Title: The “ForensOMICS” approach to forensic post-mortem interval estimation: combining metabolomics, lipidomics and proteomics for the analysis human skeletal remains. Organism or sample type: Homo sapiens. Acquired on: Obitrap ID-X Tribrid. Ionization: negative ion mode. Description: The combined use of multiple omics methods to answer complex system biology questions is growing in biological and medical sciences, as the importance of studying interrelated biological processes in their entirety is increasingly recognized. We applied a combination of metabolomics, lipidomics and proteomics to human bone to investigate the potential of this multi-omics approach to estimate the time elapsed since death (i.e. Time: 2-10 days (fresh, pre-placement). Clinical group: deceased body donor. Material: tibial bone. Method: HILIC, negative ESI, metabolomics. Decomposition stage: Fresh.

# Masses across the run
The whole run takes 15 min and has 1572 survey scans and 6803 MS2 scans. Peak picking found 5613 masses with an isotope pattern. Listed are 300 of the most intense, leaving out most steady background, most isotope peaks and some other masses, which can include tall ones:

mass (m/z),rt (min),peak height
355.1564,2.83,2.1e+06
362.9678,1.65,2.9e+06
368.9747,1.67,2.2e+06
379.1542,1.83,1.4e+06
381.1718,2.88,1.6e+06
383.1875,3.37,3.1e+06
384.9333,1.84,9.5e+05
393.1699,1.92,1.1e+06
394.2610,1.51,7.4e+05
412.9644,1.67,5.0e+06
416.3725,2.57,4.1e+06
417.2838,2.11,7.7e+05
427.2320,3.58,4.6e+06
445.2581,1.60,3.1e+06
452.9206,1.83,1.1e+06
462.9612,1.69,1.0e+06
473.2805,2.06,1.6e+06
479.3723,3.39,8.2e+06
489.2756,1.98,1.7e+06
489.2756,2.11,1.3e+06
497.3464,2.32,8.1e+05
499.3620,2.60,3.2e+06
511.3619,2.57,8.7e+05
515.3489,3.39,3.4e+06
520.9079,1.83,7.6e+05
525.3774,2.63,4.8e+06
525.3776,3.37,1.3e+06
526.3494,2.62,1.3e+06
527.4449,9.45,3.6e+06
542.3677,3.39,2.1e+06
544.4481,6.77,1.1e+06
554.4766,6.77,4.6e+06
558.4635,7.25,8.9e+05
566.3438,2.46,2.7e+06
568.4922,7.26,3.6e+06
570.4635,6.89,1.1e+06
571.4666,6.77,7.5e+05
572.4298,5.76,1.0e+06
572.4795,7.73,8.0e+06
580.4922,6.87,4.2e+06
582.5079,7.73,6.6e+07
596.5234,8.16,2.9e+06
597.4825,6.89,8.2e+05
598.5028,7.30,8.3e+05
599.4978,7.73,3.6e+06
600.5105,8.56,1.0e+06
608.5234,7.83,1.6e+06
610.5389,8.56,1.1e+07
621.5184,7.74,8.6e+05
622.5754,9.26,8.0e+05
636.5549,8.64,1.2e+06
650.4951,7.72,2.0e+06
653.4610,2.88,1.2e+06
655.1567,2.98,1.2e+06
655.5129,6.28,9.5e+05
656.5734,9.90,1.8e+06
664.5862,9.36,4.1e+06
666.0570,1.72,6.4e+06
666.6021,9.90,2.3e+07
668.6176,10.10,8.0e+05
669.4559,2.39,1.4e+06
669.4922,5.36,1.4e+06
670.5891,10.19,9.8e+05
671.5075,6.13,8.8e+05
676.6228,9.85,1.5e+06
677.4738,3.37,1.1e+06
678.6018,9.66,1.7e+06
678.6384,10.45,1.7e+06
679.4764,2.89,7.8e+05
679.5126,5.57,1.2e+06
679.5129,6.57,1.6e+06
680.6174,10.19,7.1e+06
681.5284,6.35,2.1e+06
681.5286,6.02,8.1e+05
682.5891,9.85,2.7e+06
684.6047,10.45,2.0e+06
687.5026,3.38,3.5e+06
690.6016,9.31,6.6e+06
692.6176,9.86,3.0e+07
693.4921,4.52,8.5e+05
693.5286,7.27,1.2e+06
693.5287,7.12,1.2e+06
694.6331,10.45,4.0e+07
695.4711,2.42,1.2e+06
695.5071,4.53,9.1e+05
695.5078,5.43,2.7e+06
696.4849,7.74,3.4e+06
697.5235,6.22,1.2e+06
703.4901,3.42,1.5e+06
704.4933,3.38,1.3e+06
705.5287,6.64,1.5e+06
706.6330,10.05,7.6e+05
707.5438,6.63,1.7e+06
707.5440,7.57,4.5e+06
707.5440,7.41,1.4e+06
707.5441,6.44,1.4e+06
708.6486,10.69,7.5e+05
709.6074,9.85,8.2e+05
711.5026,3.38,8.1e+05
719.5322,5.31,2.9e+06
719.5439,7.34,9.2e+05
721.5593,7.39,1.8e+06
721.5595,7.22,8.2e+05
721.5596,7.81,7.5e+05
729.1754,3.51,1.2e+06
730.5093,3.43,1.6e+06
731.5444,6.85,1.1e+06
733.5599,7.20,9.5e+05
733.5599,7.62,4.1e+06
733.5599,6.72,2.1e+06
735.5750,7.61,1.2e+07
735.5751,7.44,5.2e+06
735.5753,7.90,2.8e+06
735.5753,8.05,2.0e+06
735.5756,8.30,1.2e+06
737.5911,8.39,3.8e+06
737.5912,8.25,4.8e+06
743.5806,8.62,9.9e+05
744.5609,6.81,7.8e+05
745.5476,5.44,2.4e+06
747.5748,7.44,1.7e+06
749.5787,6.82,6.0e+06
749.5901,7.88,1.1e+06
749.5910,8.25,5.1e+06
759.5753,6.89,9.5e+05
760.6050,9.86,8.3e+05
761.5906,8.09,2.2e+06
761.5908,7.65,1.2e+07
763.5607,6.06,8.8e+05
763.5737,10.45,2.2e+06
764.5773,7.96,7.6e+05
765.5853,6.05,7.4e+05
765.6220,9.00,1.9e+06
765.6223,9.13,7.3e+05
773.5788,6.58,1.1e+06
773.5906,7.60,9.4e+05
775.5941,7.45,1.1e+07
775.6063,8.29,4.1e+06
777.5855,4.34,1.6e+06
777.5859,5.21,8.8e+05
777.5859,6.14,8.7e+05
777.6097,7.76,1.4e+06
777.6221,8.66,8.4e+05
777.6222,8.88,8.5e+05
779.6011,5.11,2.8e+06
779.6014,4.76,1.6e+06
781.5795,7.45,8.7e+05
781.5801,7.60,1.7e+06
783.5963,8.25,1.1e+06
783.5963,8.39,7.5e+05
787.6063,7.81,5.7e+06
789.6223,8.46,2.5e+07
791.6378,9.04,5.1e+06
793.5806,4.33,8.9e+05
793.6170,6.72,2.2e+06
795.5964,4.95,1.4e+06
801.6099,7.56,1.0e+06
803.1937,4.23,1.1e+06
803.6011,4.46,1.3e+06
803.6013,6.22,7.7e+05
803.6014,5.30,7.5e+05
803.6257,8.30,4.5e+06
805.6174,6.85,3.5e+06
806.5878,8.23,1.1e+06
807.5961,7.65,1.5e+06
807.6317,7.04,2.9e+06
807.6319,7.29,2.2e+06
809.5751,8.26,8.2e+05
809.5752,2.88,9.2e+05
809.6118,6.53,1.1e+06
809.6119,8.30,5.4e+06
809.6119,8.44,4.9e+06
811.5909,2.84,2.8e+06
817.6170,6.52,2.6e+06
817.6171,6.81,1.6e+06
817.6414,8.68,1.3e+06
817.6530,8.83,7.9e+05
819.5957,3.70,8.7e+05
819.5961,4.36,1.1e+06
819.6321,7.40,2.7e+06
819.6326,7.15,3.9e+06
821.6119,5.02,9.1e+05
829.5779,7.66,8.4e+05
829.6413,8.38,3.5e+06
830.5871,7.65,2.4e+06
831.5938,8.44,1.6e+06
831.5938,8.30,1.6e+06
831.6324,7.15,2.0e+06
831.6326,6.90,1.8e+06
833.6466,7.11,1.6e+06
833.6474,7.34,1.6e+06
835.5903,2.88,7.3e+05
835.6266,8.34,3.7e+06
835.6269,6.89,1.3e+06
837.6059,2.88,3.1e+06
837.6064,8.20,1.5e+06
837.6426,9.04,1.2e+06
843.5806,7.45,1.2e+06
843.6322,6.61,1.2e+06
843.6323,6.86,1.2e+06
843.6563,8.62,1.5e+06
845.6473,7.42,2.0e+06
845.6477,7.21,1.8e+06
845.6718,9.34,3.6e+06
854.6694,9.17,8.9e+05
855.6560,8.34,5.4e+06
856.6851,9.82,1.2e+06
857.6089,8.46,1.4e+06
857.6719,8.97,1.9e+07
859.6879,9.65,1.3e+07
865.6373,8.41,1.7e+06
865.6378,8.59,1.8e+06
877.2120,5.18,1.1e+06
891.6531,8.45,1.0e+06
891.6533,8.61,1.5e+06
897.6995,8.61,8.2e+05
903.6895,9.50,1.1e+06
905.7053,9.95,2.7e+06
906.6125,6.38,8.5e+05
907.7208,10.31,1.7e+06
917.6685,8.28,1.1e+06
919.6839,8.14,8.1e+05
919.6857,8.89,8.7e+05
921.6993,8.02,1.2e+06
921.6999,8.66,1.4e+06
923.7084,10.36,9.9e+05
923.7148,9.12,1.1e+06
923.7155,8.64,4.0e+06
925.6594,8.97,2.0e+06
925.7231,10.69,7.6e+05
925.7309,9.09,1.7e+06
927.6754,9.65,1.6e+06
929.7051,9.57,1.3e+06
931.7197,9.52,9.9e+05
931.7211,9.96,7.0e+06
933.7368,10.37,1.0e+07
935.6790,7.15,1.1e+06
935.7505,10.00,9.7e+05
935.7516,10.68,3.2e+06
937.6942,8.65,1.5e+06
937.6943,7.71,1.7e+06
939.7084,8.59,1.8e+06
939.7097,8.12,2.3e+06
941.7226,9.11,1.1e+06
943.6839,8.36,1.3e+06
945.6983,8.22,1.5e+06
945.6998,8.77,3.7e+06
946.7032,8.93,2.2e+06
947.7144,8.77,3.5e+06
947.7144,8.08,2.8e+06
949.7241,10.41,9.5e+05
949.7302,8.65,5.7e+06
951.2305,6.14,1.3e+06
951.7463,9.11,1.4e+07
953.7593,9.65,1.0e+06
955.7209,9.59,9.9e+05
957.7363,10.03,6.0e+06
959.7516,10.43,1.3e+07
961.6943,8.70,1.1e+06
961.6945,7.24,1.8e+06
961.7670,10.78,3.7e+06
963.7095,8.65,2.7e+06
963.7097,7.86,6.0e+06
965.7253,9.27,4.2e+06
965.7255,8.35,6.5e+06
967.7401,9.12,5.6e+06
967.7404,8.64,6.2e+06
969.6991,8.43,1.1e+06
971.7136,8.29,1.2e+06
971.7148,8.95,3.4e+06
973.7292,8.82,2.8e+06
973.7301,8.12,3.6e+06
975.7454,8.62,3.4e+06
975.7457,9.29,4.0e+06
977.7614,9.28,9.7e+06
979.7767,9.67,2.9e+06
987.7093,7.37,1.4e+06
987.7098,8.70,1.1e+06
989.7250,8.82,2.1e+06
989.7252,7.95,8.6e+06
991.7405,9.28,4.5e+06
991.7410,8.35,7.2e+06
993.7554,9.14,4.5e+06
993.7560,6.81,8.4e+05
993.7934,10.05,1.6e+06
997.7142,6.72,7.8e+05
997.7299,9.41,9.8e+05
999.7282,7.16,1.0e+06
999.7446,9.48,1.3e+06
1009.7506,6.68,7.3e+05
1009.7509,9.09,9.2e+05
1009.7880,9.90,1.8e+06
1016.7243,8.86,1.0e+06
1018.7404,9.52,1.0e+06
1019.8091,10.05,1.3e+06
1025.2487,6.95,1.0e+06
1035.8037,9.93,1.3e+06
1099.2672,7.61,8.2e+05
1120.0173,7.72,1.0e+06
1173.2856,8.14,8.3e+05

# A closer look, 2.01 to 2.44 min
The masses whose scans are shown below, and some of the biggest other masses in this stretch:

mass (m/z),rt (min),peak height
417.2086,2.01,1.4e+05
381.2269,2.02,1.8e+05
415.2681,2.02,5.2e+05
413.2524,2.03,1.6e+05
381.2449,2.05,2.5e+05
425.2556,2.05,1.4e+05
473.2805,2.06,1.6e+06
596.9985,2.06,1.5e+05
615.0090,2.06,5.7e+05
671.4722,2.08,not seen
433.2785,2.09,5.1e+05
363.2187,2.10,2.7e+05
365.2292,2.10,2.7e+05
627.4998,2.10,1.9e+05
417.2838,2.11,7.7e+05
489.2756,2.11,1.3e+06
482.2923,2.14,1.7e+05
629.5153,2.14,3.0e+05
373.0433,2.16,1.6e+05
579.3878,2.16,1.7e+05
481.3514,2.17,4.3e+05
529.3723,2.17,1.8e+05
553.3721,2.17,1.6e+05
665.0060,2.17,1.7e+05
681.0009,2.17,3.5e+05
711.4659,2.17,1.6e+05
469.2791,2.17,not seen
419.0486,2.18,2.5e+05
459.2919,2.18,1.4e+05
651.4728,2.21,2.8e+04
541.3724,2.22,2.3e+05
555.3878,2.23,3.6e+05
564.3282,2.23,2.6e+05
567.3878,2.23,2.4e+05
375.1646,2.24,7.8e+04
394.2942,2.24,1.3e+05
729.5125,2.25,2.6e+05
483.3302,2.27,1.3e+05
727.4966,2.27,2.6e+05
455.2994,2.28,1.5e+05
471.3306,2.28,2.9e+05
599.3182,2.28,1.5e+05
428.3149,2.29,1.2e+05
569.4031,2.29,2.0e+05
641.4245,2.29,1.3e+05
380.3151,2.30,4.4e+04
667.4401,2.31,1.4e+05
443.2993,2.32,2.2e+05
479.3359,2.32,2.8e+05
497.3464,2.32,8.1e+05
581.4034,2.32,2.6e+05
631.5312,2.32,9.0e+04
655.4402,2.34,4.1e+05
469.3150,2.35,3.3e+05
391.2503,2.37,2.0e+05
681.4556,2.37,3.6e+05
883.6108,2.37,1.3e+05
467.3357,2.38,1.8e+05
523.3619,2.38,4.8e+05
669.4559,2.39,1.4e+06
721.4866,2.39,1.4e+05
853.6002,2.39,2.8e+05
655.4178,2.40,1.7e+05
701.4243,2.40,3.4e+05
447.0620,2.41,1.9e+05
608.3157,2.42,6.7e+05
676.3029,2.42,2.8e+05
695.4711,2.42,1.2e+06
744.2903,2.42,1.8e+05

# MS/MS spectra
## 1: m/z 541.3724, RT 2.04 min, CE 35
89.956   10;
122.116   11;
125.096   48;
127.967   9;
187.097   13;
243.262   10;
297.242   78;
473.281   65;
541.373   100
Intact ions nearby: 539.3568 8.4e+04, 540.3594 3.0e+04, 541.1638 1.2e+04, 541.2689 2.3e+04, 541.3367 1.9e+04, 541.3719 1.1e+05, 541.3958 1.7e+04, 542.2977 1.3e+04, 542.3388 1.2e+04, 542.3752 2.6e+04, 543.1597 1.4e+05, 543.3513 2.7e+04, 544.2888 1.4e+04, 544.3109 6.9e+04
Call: Likely formula C30H54O8 ([M-H]-, ion C30H53O8-). A better scan would help confirm this.
Peak assignments: 125.096 = C8H13O-; 187.097 = C9H15O4-; 297.242 = C18H33O3-; 541.373 = C30H53O8- precursor

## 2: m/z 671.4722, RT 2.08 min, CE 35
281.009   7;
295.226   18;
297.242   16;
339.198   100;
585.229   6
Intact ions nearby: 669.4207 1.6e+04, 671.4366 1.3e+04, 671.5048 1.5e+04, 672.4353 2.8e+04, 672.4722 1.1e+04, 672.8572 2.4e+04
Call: Likely formula C36H66O8 ([M+HCOO]-, ion C37H67O10-). Another ion of the same compound would help confirm this.
Peak assignments: 295.226 = C18H31O3-; 297.242 = C18H33O3-

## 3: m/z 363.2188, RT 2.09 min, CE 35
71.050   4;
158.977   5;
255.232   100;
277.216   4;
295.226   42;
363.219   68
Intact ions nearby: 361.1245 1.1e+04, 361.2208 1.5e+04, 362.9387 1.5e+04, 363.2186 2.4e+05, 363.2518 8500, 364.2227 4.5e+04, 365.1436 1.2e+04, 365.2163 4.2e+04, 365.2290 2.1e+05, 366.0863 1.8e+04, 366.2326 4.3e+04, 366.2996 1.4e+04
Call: Ion formula probably C18H35O5S-. A better scan would help confirm this.
Ranked candidates for C18H36O5S [M-H]-: 2-hexadecanoyloxyethanesulfonic acid, CCCCCCCCCCCCCCCC(=O)OCCS(=O)(=O)O (0.22); 1-hydroxyethylsulfonyl hexadecanoate, CCCCCCCCCCCCCCCC(=O)OS(=O)(=O)C(C)O (0.04); not listed (0.74)
Peak assignments: 255.232 = C16H31O2-; 295.226 = C18H31O3-; 363.219 = C18H35O5S- precursor

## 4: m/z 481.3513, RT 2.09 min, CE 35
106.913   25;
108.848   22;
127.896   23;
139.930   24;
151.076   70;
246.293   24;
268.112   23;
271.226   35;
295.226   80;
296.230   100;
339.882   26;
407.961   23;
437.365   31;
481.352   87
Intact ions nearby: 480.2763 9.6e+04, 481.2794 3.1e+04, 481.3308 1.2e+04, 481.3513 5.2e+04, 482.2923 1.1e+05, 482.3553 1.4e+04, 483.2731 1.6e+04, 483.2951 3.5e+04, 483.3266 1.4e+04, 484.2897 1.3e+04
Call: Ion formula C28H49O6-; adduct and structure open. A better scan would help confirm this. Some main peaks are unassigned, so the spectrum may be mixed.

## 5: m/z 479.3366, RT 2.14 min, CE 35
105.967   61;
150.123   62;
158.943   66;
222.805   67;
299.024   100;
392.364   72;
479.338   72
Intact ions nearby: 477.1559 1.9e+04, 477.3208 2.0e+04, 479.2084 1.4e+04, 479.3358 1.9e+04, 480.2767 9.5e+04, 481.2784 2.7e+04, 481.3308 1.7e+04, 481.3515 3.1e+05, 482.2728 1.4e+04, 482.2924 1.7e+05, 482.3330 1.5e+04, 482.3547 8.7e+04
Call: Ion formula C28H47O6-; adduct and structure open. A better scan would help confirm this. Some main peaks are unassigned, so the spectrum may be mixed.

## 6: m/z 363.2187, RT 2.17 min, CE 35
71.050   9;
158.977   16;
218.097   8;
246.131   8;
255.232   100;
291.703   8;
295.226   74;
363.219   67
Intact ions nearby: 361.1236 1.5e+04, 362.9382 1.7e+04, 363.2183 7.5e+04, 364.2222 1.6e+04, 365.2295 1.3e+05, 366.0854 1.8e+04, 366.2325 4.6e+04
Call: Ion formula probably C18H35O5S-. A better scan would help confirm this.
Ranked candidates for C18H36O5S [M-H]-: 2-hexadecanoyloxyethanesulfonic acid, CCCCCCCCCCCCCCCC(=O)OCCS(=O)(=O)O (0.22); 1-hydroxyethylsulfonyl hexadecanoate, CCCCCCCCCCCCCCCC(=O)OS(=O)(=O)C(C)O (0.04); not listed (0.74)
Peak assignments: 71.050 = C4H7O-; 255.232 = C16H31O2-; 295.226 = C18H31O3-; 363.219 = C18H35O5S- precursor

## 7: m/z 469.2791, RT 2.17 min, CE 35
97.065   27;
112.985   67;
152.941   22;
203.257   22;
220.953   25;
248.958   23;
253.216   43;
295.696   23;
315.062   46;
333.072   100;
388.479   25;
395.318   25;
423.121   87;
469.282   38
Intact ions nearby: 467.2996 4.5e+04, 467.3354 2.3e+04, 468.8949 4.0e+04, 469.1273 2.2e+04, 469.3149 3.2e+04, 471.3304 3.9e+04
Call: Ion formula probably C23H40F3O6-. Another ion of the same compound would help confirm this. Some main peaks are unassigned, so the spectrum may be mixed.

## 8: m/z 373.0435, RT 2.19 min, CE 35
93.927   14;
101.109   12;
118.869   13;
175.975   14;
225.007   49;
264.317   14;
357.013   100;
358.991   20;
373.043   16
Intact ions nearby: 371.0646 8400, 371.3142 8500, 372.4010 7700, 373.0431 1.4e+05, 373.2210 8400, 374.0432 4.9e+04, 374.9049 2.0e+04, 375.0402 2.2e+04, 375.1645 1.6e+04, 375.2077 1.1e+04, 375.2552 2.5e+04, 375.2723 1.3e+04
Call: Candidate ion formulas, none certain: C16H13N4O3S2- 0.17. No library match.

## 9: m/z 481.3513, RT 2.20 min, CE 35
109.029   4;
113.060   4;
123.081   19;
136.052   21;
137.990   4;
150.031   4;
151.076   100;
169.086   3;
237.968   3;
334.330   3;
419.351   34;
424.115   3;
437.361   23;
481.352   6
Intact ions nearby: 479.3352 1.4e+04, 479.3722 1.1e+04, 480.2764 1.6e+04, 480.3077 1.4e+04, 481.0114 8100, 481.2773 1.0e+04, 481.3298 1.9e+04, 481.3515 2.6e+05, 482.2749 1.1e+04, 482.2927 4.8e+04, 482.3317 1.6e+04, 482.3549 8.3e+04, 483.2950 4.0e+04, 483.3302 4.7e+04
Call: Likely formula C28H50O6 ([M-H]-, ion C28H49O6-).
Peak assignments: 123.081 = C8H11O-; 151.076 = C9H11O2-; 419.351 = C27H47O3- loss of CH2O3; 437.361 = C27H49O4- loss of CO2; 481.352 = C28H49O6- precursor

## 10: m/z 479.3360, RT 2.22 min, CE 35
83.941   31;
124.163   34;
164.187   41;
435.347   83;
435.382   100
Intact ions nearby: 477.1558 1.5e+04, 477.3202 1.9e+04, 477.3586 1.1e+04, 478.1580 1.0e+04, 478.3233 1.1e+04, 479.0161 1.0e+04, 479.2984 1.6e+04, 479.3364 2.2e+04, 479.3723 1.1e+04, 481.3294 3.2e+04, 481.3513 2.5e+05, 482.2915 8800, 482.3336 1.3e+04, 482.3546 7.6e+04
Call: Ion formula C28H47O6-; adduct and structure open. Another ion of the same compound would help confirm this. Some main peaks are unassigned, so the spectrum may be mixed. The spectrum may be mixed.

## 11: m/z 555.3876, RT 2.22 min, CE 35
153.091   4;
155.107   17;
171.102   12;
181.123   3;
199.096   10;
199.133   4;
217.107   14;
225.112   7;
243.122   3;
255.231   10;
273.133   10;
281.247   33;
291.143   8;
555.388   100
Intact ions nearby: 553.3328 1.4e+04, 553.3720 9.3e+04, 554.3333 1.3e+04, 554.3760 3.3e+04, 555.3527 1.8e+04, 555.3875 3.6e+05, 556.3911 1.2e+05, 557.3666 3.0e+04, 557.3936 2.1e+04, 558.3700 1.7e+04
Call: Ion formula C31H55O8-; adduct and structure open.
Peak assignments: 153.091 = C9H13O2-; 155.107 = C9H15O2-; 171.102 = C9H15O3-; 181.123 = C11H17O2-; 199.096 = C10H15O4-; 199.133 = C11H19O3-; 217.107 = C10H17O5-; 225.112 = C12H17O4-; 243.122 = C12H19O5-; 255.231 = C16H31O2-; 273.133 = C13H21O6-; 281.247 = C18H33O2-; 291.143 = C13H23O7-; 555.388 = C31H55O8- precursor

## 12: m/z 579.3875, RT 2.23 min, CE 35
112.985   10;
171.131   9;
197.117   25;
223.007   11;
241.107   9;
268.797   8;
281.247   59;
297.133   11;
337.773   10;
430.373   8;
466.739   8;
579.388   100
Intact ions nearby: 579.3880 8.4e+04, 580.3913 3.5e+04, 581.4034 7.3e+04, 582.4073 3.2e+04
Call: Ion formula probably C33H55O8-. A better scan would help confirm this.
Peak assignments: 197.117 = C11H17O3-; 241.107 = C12H17O5-; 281.247 = C18H33O2-; 297.133 = C15H21O6-; 579.388 = C33H55O8- precursor

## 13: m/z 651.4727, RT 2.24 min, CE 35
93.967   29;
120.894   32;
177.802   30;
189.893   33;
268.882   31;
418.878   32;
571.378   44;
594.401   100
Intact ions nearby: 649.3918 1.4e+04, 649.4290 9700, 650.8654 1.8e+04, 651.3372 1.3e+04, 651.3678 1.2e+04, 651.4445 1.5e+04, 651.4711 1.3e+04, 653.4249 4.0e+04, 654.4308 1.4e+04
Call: Ion formula probably C33H68N2O8P-. A better scan would help confirm this. The spectrum may be mixed.

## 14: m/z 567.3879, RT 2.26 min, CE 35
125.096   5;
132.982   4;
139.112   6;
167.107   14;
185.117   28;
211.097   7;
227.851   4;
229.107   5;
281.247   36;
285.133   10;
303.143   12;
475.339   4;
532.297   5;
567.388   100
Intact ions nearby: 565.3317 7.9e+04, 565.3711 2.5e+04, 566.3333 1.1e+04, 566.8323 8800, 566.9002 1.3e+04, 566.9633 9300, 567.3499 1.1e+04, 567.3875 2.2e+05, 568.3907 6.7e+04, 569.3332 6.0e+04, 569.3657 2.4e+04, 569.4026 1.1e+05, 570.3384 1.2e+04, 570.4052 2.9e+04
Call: Ion formula C32H55O8-; adduct and structure open.
Peak assignments: 125.096 = C8H13O-; 139.112 = C9H15O-; 167.107 = C10H15O2-; 185.117 = C10H17O3-; 211.097 = C11H15O4-; 229.107 = C11H17O5-; 281.247 = C18H33O2-; 285.133 = C14H21O6-; 303.143 = C14H23O7-; 475.339 = C29H47O5- loss of C3H8O3; 567.388 = C32H55O8- precursor

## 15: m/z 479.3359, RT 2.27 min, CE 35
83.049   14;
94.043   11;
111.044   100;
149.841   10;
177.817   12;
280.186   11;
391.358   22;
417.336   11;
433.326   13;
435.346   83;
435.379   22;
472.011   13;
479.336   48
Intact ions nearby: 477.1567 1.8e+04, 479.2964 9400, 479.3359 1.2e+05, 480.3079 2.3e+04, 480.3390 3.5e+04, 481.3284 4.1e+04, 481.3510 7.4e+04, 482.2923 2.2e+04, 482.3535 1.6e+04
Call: Ion formula C28H47O6-; adduct and structure open.
Peak assignments: 83.049 = C5H7O-; 111.044 = C6H7O2-; 391.358 = C26H47O2- loss of C2O4; 417.336 = C27H45O3- loss of CH2O3; 433.326 = C27H45O4- loss of CH2O2; 435.346 = C27H47O4- loss of CO2; 479.336 = C28H47O6- precursor

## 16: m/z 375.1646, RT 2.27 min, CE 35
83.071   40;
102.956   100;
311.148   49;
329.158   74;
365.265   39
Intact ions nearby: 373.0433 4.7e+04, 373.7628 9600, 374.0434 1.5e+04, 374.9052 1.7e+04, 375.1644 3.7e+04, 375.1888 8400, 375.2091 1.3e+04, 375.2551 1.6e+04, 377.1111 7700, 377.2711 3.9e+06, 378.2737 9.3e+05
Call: Ion formula probably C17H27O9-. A better scan would help confirm this. The spectrum may be mixed.

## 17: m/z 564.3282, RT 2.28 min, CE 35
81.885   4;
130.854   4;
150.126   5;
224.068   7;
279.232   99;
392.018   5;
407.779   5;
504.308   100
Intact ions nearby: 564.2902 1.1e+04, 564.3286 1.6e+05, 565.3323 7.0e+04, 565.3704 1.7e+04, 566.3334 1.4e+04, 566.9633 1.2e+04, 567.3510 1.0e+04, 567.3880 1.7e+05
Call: Lipid: LPC 18:2 (C26H50NO7P, [M+HCOO]-).
Peak assignments: 224.068 = C7H15NO5P-; 279.232 = C18H31O2-; 504.308 = C25H47NO7P- loss of C2H4O2

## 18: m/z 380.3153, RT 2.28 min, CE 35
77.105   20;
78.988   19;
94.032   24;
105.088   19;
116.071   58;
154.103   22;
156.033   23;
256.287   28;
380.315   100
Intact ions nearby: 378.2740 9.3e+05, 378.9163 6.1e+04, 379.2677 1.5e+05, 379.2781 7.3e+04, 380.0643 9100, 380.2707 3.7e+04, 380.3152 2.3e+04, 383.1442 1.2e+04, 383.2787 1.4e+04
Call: Ion formula C23H42NO3-; adduct and structure open. A better scan would help confirm this. The spectrum may be mixed.

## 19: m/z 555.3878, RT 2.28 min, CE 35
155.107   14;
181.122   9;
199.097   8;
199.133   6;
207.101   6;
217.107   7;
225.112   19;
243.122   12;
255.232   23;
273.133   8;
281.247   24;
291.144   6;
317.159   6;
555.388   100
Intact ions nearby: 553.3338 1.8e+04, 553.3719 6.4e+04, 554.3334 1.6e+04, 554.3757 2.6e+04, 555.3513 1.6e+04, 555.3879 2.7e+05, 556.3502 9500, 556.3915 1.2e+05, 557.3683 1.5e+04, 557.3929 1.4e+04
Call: Ion formula C31H55O8-; adduct and structure open.
Peak assignments: 155.107 = C9H15O2-; 181.122 = C11H17O2-; 199.097 = C10H15O4-; 199.133 = C11H19O3-; 207.101 = C12H15O3-; 217.107 = C10H17O5-; 225.112 = C12H17O4-; 243.122 = C12H19O5-; 255.232 = C16H31O2-; 273.133 = C13H21O6-; 281.247 = C18H33O2-; 291.144 = C13H23O7-; 317.159 = C15H25O7-; 555.388 = C31H55O8- precursor

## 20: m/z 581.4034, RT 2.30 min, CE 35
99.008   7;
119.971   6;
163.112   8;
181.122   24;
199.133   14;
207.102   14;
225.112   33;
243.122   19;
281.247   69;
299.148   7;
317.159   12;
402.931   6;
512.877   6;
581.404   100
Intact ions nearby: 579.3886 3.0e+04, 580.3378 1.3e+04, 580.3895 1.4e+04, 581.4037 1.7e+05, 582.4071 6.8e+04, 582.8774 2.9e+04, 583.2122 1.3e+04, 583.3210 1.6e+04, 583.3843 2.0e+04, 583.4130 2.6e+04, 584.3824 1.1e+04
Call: Likely formula C33H58O8 ([M-H]-, ion C33H57O8-).
Peak assignments: 99.008 = C4H3O3-; 163.112 = C11H15O-; 181.122 = C11H17O2-; 199.133 = C11H19O3-; 207.102 = C12H15O3-; 225.112 = C12H17O4-; 243.122 = C12H19O5-; 281.247 = C18H33O2-; 299.148 = C15H23O6-; 317.159 = C15H25O7-; 581.404 = C33H57O8- precursor

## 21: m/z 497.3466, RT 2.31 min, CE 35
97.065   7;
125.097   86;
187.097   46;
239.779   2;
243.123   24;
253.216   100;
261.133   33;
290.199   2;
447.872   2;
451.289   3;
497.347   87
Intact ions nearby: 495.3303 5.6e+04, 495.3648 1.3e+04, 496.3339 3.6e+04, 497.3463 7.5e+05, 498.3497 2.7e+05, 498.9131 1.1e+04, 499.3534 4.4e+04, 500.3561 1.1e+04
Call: Ion formula C28H49O7-; adduct and structure open.
Peak assignments: 97.065 = C6H9O-; 125.097 = C8H13O-; 187.097 = C9H15O4-; 243.123 = C12H19O5-; 253.216 = C16H29O2-; 261.133 = C12H21O6-; 497.347 = C28H49O7- precursor

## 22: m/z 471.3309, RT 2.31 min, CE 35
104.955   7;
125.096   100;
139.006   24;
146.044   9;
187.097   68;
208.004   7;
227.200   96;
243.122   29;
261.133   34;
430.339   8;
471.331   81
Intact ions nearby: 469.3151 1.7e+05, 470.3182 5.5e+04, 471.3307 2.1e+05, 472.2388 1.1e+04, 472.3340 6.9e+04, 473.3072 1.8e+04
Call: Ion formula C26H47O7-; adduct and structure open. Likely class: Glycerolipids.
Peak assignments: 125.096 = C8H13O-; 187.097 = C9H15O4-; 227.200 = C14H27O2-; 243.122 = C12H19O5-; 261.133 = C12H21O6-; 471.331 = C26H47O7- precursor

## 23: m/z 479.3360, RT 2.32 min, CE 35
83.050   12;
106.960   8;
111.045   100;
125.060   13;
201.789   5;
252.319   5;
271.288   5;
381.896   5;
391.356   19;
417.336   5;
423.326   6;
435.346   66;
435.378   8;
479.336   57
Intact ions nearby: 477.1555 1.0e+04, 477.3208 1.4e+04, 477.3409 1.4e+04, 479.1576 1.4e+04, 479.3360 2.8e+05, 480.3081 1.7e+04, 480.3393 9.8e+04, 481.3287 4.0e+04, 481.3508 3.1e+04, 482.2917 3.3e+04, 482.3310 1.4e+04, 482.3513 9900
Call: Ion formula C28H47O6-; adduct and structure open.
Peak assignments: 83.050 = C5H7O-; 111.045 = C6H7O2-; 125.060 = C7H9O2-; 391.356 = C26H47O2- loss of C2O4; 417.336 = C27H45O3- loss of CH2O3; 435.346 = C27H47O4- loss of CO2; 479.336 = C28H47O6- precursor

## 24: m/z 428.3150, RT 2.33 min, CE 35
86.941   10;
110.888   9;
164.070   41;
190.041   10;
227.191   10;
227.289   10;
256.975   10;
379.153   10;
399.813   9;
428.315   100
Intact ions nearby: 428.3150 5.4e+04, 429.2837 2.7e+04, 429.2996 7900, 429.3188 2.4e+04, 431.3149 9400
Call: Ion formula C27H42NO3-; adduct and structure open. A better scan would help confirm this.

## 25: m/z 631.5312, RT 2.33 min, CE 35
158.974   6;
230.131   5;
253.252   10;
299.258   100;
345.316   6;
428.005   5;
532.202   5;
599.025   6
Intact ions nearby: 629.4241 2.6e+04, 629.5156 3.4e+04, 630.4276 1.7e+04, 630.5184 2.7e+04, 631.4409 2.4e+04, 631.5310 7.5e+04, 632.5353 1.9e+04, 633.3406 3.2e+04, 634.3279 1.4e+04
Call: Candidate ion formulas, none certain: C40H71O5- 0.63. If C40H71O5-: fragment formulas: 345.316 C24H41O-, 299.258 C18H35O3-, 253.252 C17H33O-. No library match.

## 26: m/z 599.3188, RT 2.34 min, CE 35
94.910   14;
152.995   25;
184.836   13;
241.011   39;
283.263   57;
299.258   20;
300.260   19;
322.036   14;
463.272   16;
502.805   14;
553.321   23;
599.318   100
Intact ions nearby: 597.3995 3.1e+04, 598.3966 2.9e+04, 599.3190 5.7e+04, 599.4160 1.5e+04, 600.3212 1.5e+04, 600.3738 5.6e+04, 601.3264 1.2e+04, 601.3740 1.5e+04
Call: LPI 18:0, C27H53O12P, [M-H]-; lysophosphatidylinositol by its class-specific fragments.
Peak assignments: 152.995 = C3H6O5P-; 241.011 = C6H10O8P-; 283.263 = C18H35O2-; 299.258 = C18H35O3-; 463.272 = C26H39O7-; 599.318 = C27H52O12P- precursor

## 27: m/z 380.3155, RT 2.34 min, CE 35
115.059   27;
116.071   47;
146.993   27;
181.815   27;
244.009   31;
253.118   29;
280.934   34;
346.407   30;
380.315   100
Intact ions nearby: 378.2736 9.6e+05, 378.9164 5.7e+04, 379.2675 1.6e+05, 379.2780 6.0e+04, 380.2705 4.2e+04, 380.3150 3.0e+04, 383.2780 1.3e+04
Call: Ion formula C23H42NO3-; adduct and structure open. A better scan would help confirm this. Some main peaks are unassigned, so the spectrum may be mixed. The spectrum may be mixed.

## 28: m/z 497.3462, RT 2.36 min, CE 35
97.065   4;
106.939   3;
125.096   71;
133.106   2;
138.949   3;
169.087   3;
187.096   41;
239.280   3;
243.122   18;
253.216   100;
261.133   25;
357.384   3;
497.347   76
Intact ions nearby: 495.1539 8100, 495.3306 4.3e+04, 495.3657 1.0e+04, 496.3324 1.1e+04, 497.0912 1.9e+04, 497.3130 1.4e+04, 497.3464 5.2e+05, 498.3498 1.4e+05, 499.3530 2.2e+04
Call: Ion formula probably C28H49O7-.
Peak assignments: 97.065 = C6H9O-; 125.096 = C8H13O-; 187.096 = C9H15O4-; 243.122 = C12H19O5-; 253.216 = C16H29O2-; 261.133 = C12H21O6-; 497.347 = C28H49O7- precursor

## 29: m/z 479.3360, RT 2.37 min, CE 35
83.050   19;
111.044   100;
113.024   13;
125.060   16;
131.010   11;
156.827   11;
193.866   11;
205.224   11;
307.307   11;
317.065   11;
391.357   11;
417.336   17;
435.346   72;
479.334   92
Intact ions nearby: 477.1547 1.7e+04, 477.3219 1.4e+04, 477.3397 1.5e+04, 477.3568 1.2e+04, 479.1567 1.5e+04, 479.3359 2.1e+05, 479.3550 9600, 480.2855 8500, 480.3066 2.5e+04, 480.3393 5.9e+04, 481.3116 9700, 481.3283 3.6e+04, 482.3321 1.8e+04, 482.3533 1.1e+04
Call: Ion formula C28H47O6-; adduct and structure open.
Peak assignments: 83.050 = C5H7O-; 111.044 = C6H7O2-; 113.024 = C5H5O3-; 125.060 = C7H9O2-; 391.357 = C26H47O2- loss of C2O4; 417.336 = C27H45O3- loss of CH2O3; 435.346 = C27H47O4- loss of CO2; 479.334 = C28H47O6- precursor

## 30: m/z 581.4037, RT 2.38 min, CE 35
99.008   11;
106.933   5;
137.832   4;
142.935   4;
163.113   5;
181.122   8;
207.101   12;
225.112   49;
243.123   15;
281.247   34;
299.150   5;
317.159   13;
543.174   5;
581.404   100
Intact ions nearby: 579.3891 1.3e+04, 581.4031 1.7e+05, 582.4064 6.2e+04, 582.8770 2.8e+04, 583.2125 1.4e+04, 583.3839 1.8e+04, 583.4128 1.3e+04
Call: Likely formula C33H58O8 ([M-H]-, ion C33H57O8-).
Peak assignments: 99.008 = C4H3O3-; 163.113 = C11H15O-; 181.122 = C11H17O2-; 207.101 = C12H15O3-; 225.112 = C12H17O4-; 243.123 = C12H19O5-; 281.247 = C18H33O2-; 299.150 = C15H23O6-; 317.159 = C15H25O7-; 581.404 = C33H57O8- precursor

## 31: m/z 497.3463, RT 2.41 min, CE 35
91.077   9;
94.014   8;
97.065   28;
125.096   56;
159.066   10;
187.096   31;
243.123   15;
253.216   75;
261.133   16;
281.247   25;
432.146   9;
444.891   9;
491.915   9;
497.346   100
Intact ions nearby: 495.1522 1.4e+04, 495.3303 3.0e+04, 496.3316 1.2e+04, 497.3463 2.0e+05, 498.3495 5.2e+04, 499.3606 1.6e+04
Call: Ion formula C28H49O7-; adduct and structure open.
Peak assignments: 91.077 = C4H11O2-; 97.065 = C6H9O-; 125.096 = C8H13O-; 159.066 = C7H11O4-; 187.096 = C9H15O4-; 243.123 = C12H19O5-; 253.216 = C16H29O2-; 261.133 = C12H21O6-; 281.247 = C18H33O2-; 497.346 = C28H49O7- precursor

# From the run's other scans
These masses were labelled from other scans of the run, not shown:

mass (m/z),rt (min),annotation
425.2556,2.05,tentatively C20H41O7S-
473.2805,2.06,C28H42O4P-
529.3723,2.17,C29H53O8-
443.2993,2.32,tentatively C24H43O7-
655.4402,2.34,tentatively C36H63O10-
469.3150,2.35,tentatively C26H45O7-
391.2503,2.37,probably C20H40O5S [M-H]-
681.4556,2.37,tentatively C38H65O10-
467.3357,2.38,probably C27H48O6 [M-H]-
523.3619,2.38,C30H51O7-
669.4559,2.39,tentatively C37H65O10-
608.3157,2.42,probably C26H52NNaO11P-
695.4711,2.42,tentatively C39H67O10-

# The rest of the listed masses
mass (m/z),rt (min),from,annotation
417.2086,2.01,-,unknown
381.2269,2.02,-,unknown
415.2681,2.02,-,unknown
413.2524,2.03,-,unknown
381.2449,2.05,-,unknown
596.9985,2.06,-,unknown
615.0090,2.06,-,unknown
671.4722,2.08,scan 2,"probably C36H66O8 [M+HCOO]- (not in the survey scan, so doubtful)"
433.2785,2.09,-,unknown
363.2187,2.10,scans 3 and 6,tentatively C18H35O5S-
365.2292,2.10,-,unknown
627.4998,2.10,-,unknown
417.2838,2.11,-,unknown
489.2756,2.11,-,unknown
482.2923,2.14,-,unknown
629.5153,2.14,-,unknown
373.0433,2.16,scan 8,unknown
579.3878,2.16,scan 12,tentatively C33H55O8-
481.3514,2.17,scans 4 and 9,probably C28H50O6 [M-H]-
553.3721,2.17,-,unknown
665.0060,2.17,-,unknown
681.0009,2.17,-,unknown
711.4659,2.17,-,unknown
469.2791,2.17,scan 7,"tentatively C23H40F3O6- (the spectrum may be mixed) (not in the survey scan, so doubtful)"
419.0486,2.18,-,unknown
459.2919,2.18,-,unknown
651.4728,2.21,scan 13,tentatively C33H68N2O8P- (the spectrum may be mixed)
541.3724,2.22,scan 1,probably C30H54O8 [M-H]-
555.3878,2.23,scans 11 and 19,C31H55O8-
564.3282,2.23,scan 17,"LPC 18:2, C26H50NO7P [M+HCOO]-"
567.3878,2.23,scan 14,C32H55O8-
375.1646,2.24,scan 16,tentatively C17H27O9- (the spectrum may be mixed)
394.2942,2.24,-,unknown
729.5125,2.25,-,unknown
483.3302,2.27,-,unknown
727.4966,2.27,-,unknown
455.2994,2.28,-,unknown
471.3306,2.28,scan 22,C26H47O7-
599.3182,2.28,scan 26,"LPI 18:0, C27H53O12P [M-H]-"
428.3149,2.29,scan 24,probably C27H42NO3-
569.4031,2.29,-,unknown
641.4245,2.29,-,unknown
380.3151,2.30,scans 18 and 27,probably C23H42NO3- (the spectrum may be mixed)
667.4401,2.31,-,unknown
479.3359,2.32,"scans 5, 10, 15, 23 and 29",probably C28H47O6- (the spectrum may be mixed)
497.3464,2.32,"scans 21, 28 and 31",C28H49O7-
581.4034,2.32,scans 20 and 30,probably C33H58O8 [M-H]-
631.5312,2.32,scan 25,unknown
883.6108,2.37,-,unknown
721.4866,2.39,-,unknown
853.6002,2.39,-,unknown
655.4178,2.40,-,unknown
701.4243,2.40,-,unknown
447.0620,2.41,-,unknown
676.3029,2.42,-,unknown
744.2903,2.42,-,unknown